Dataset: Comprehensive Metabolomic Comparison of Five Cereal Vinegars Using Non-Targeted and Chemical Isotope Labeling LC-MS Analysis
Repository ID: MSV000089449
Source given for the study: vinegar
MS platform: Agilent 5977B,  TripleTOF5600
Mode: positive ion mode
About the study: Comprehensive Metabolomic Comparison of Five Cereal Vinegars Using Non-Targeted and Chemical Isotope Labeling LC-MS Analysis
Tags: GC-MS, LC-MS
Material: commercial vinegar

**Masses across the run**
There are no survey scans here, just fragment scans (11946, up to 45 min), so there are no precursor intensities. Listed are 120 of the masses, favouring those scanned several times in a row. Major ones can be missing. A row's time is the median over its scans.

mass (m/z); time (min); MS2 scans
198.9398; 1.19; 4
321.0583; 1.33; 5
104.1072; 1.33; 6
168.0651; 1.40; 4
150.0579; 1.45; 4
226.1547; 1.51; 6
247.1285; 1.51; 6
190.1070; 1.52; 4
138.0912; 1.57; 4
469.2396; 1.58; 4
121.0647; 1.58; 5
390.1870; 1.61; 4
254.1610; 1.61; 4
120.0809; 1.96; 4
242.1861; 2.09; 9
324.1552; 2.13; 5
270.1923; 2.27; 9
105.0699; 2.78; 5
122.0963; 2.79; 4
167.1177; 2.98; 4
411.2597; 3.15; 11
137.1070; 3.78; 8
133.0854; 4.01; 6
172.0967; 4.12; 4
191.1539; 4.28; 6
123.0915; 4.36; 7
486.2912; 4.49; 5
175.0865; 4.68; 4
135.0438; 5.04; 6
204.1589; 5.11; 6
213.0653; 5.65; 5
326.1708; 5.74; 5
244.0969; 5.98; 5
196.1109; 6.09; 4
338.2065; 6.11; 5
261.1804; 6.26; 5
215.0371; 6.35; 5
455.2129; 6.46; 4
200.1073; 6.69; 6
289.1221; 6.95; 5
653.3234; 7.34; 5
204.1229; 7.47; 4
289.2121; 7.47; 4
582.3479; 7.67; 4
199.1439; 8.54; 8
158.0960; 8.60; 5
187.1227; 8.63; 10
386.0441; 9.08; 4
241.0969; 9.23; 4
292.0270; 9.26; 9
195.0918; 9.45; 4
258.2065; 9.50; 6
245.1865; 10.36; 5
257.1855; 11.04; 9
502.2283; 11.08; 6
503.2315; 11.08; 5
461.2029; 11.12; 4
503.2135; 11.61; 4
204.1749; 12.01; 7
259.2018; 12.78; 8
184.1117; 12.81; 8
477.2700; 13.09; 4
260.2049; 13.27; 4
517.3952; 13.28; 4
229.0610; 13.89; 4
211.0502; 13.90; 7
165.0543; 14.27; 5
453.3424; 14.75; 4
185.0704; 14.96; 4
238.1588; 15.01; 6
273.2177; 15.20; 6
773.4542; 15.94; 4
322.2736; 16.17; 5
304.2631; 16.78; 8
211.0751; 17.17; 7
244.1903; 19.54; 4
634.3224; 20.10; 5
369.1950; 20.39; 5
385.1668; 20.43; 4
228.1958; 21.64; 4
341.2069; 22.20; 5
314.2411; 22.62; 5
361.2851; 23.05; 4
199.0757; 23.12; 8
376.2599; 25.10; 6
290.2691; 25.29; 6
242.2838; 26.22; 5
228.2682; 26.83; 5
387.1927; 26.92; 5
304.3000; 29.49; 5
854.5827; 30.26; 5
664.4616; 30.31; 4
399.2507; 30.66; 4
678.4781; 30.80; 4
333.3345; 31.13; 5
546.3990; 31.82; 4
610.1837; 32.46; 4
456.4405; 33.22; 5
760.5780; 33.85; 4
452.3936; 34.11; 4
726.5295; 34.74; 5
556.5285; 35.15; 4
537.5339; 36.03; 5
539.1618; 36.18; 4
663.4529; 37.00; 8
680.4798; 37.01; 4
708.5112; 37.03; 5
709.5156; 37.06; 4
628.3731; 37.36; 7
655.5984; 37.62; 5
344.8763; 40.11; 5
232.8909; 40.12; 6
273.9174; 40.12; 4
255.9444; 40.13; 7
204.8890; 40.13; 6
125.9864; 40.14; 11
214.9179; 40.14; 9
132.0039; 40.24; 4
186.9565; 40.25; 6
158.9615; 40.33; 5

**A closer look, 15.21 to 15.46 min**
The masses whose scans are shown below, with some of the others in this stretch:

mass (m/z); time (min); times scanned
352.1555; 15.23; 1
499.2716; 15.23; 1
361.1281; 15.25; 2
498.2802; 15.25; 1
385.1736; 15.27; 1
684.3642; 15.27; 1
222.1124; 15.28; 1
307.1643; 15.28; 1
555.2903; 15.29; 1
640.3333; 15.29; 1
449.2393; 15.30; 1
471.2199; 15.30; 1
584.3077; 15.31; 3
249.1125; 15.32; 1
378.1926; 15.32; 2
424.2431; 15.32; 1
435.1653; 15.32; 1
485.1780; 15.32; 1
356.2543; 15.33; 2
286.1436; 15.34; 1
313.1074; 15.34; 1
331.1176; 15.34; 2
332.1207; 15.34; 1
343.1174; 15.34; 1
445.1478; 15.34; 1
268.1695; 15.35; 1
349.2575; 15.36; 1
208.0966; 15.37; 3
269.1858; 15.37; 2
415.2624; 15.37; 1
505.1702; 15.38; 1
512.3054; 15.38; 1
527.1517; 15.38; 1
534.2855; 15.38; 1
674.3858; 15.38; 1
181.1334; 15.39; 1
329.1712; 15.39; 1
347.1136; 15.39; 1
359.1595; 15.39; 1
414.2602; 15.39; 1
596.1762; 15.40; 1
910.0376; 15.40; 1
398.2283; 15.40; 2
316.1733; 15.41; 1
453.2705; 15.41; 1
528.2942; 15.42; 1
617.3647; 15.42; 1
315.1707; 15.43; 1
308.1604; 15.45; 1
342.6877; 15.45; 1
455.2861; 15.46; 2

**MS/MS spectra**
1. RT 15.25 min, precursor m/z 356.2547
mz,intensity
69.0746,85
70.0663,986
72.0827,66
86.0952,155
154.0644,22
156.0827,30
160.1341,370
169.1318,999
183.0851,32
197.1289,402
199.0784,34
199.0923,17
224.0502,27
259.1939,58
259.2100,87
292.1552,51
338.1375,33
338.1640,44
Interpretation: By mass alone: 160.1341 C8H18NO2+, 70.0663 C4H8N+.

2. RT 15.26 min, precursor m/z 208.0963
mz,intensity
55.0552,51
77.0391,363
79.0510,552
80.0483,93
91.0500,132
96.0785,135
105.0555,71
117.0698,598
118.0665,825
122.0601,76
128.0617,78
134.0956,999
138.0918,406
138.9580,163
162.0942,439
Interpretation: The ion is C11H14NO3+.

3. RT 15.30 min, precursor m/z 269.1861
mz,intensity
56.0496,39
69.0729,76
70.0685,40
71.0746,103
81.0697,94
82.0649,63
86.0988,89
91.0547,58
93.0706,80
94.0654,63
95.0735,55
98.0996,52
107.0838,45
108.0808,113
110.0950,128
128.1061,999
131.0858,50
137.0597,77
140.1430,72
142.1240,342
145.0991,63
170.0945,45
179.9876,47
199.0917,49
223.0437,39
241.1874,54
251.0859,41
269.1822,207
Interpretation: By mass alone: 142.1240 C8H16NO+, 140.1430 C9H18N+, 108.0808 C7H10N+, 94.0654 C6H8N+, 93.0706 C7H9+, 91.0547 C7H7+, 82.0649 C5H8N+, 81.0697 C6H9+.

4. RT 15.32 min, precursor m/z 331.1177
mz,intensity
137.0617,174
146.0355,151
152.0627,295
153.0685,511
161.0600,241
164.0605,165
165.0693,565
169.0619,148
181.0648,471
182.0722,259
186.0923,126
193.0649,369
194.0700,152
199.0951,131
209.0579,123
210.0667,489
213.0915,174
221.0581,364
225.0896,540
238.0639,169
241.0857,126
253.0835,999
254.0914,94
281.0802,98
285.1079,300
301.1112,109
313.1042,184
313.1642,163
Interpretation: Ion formula probably C18H19O6+. This ion alone may not settle the call.

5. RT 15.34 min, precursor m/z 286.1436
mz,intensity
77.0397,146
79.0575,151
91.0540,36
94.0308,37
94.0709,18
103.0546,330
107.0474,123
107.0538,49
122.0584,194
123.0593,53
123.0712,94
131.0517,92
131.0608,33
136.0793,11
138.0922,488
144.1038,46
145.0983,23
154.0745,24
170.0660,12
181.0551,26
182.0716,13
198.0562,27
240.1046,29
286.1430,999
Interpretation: By mass alone: 138.0922 C8H12NO+, 103.0546 C8H7+, 91.0540 C7H7+, 77.0397 C6H5+.

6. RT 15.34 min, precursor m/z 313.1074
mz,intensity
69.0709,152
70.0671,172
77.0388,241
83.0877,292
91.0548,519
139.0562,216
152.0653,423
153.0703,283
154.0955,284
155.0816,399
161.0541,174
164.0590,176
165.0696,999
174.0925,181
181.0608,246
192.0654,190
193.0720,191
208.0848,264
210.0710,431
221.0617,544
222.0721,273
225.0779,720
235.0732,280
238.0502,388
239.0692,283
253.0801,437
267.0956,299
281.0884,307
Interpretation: C18H17O5+; most likely C18H16O5 as [M+H]+. No structure assigned.

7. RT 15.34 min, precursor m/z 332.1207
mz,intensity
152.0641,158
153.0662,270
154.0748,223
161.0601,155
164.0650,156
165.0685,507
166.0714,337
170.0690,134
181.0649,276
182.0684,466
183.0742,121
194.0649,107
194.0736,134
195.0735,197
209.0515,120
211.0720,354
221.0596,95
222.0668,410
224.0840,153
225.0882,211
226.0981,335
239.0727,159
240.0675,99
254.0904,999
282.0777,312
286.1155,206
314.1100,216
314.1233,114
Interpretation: The ion is C18H19O6+. What was isolated is the M+1 isotope of that ion.

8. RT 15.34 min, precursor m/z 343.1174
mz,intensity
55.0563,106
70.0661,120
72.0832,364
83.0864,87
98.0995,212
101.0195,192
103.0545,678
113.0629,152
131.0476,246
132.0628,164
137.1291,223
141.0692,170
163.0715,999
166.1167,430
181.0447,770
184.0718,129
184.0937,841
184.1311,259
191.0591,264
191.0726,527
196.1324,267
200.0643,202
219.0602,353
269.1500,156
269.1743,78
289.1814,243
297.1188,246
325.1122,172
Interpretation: By mass alone: 103.0545 C8H7+, 83.0864 C6H11+, 70.0661 C4H8N+.

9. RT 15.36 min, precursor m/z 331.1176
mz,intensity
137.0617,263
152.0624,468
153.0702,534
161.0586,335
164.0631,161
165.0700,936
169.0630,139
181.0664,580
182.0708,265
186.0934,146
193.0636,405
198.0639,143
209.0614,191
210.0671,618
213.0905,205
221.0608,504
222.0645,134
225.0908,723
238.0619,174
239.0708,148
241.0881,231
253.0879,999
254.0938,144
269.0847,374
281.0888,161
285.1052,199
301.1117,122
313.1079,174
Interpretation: Tentatively Ficusal, COc1cc(C2Oc3c(OC)cc(C=O)cc3C2CO)ccc1O or a related isomer (C18H18O6, [M+H]+). (p = 0.51).
Ranked candidates for C18H18O6 [M+H]+: Ficusal, COc1cc(C2Oc3c(OC)cc(C=O)cc3C2CO)ccc1O, p=0.27; COc1cc(O)cc(C2Oc3c(OC)cc(C=O)cc3C2CO)c1, p=0.04; something else, p=0.69
Peaks: 152.0624 C12H8+•; 153.0702 C12H9+; 164.0631 C13H8+•; 165.0700 C13H9+; 181.0664 C13H9O+; 209.0614 C14H9O2+; 210.0671 C14H10O2+•; 213.0905 C14H13O2+; 221.0608 C15H9O2+; 225.0908 C15H13O2+; 238.0619 C15H10O3+•; 239.0708 C15H11O3+ (loss of C3H8O3); 241.0881 C15H13O3+ (loss of C3H6O3); 253.0879 C16H13O3+ (loss of C2H6O3); 313.1079 C18H17O5+ (loss of H2O)

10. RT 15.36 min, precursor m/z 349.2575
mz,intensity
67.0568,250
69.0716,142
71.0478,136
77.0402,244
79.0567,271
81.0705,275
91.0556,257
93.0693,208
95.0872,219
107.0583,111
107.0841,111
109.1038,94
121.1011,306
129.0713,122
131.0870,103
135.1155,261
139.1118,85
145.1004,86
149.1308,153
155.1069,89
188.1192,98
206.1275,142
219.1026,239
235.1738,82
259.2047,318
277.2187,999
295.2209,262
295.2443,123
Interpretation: Ion formula probably C18H37O6+.

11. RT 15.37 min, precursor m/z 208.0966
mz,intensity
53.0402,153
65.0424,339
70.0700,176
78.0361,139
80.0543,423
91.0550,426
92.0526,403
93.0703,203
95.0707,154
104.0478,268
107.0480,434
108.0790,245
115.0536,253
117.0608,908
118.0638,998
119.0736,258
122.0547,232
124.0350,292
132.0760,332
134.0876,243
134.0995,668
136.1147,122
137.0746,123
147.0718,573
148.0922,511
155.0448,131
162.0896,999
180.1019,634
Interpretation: C11H14NO3+; most likely C11H13NO3 as [M+H]+. No structure assigned. Much of the strong signal is not assigned to this ion.

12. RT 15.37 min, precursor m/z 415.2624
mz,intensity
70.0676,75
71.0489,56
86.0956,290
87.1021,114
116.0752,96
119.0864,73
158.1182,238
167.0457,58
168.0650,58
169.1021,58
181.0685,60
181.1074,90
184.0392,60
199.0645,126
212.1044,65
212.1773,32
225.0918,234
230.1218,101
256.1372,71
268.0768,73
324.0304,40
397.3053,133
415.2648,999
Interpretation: Ranked ion formulas (unconfirmed): C21H39N2O4S+ 0.09. By mass alone: 169.1021 C13H13+, 119.0864 C9H11+, 86.0956 C5H12N+.

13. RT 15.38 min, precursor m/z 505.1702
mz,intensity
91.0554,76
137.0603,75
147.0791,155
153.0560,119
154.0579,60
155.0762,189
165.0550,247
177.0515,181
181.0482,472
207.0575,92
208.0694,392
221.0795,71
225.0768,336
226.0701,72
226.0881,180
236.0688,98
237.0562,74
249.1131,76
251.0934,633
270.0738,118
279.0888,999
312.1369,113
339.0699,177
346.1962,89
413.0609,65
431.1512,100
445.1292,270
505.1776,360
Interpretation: Ion formula probably C25H29O11+. A better scan would help confirm this. (p = 0.80).
Peaks: 91.0554 C7H7+; 137.0603 C8H9O2+; 153.0560 C8H9O3+; 165.0550 C9H9O3+; 225.0768 C11H13O5+; 237.0562 C15H9O3+; 249.1131 C14H17O4+; 251.0934 C13H15O5+; 270.0738 C12H14O7+•; 279.0888 C14H15O6+; 312.1369 C19H20O4+•; 339.0699 C15H15O9+; 505.1776 C25H29O11+ precursor

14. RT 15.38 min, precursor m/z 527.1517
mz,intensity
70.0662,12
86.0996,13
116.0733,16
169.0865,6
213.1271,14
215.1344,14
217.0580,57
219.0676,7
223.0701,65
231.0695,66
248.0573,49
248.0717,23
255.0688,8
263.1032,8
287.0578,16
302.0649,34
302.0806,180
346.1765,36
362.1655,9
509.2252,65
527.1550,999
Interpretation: Ion formula probably C25H28NaO11+. This ion alone may not settle the call.

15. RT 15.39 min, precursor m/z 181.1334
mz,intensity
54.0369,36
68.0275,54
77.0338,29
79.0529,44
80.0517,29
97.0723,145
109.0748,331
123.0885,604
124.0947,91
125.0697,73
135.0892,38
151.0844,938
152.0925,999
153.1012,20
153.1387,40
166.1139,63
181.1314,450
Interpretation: Ion formula probably C10H17N2O+. The call may need more than this one scan. Much of the strong signal is not assigned to this ion.

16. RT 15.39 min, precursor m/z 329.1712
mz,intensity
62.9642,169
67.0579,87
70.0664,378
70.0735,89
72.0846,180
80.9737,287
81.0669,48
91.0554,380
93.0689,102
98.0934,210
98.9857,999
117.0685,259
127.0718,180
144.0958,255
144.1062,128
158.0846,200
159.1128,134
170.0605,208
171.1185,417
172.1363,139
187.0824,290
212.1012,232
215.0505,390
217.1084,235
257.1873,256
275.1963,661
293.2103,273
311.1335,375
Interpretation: By mass alone: 171.1185 C13H15+, 91.0554 C7H7+, 70.0664 C4H8N+.

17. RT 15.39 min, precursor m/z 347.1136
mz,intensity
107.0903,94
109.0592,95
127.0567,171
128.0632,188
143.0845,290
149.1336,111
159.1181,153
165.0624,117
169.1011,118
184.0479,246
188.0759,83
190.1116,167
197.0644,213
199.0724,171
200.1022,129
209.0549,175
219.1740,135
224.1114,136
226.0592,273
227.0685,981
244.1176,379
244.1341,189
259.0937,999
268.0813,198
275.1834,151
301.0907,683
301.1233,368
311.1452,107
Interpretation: By mass alone: 169.1011 C13H13+, 159.1181 C12H15+, 149.1336 C11H17+.

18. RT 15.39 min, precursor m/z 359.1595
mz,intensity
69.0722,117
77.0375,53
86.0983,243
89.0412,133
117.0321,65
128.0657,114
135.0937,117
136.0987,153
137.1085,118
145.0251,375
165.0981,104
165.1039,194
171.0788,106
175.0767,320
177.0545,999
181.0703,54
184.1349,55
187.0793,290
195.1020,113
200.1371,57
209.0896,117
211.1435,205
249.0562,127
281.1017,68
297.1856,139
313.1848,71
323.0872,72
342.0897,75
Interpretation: Ion formula probably C19H23N2O5+. (p = 0.57).
Peaks: 137.1085 C8H13N2+; 145.0251 C4H5N2O4+; 175.0767 C11H11O2+; 177.0545 C10H9O3+; 184.1349 C10H18NO2+; 195.1020 C11H15O3+; 211.1435 C11H19N2O2+; 249.0562 C16H9O3+

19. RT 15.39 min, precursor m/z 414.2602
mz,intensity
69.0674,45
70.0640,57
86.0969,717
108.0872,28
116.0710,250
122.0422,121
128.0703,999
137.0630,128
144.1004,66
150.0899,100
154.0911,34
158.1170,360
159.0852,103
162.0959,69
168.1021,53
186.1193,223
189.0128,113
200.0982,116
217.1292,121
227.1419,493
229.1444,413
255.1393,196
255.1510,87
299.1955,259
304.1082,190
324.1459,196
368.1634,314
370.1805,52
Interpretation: By mass alone: 116.0710 C5H10NO2+, 86.0969 C5H12N+.

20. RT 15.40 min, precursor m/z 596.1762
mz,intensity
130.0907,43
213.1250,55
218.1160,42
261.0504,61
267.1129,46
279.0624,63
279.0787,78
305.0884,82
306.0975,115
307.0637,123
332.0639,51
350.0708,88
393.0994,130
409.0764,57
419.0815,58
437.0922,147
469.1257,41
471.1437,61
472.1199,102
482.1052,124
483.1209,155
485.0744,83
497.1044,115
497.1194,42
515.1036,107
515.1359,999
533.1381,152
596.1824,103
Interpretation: Ion formula probably C30H30NO12+. (p = 0.79).
Peaks: 305.0884 C12H17O9+; 306.0975 C15H16NO6+; 332.0639 C12H14NO10+; 350.0708 C12H16NO11+; 393.0994 C22H17O7+; 409.0764 C18H17O11+; 471.1437 C28H23O7+; 485.0744 C23H17O12+; 515.1036 C24H21NO12+•; 515.1359 C29H23O9+; 596.1824 C30H30NO12+ precursor

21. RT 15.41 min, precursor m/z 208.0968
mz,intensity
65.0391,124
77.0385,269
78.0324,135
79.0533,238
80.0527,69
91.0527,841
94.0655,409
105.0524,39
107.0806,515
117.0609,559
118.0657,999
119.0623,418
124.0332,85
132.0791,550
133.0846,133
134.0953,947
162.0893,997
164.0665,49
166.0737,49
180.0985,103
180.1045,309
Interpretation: C11H14NO3+; most likely C11H13NO3 as [M+H]+. No structure assigned.

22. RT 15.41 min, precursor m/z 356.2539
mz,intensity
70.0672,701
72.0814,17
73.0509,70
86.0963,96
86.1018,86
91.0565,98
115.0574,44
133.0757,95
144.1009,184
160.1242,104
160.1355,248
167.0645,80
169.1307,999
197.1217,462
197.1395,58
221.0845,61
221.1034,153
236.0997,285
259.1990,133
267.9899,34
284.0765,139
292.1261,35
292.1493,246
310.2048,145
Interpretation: The ion is C18H34N3O4+. A better scan would help confirm this. Much of the strong signal is not assigned to this ion.

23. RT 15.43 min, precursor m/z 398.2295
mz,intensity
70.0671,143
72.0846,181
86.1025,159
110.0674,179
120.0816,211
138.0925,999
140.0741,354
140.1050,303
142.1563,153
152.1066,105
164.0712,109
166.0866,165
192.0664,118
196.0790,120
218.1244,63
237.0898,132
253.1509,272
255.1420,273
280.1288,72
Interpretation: By mass alone: 138.0925 C8H12NO+, 120.0816 C8H10N+.

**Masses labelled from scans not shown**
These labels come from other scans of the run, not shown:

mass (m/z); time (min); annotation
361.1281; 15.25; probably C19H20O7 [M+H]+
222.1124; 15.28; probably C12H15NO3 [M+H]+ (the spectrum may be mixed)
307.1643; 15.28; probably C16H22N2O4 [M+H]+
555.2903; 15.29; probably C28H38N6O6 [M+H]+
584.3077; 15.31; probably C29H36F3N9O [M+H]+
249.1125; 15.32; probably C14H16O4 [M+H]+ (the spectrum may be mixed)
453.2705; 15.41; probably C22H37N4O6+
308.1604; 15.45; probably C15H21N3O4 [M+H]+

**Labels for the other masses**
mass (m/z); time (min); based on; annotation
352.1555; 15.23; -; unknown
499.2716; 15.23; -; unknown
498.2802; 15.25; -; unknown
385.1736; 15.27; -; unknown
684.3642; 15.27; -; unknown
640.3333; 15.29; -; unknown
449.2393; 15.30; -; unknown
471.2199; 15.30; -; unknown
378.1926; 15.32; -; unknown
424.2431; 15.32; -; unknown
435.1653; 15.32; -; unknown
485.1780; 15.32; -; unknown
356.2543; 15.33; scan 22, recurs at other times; probably C18H34N3O4+ (the spectrum may be mixed) (perhaps background, or a peak's tail)
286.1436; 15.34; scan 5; unknown
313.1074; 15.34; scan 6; probably C18H16O5 [M+H]+
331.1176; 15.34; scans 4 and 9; tentatively Ficusal or an isomer, C18H18O6 [M+H]+
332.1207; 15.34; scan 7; perhaps an isotope peak of C18H19O6+
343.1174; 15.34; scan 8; unknown
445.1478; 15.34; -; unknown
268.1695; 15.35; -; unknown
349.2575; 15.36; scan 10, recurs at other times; tentatively C18H37O6+ (perhaps background, or a peak's tail)
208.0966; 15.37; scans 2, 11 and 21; probably C11H13NO3 [M+H]+ (the spectrum may be mixed)
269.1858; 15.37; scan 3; unknown
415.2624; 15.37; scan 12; unknown
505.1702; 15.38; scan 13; tentatively C25H29O11+
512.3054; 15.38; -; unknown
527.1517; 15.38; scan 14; tentatively C25H28NaO11+
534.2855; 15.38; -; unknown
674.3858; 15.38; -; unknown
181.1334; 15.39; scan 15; tentatively C10H17N2O+ (the spectrum may be mixed)
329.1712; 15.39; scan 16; unknown
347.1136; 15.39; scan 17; unknown
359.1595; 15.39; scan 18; tentatively C19H23N2O5+
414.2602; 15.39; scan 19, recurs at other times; unknown (perhaps background, or a peak's tail)
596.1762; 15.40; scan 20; tentatively C30H30NO12+
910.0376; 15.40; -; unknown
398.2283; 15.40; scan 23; unknown
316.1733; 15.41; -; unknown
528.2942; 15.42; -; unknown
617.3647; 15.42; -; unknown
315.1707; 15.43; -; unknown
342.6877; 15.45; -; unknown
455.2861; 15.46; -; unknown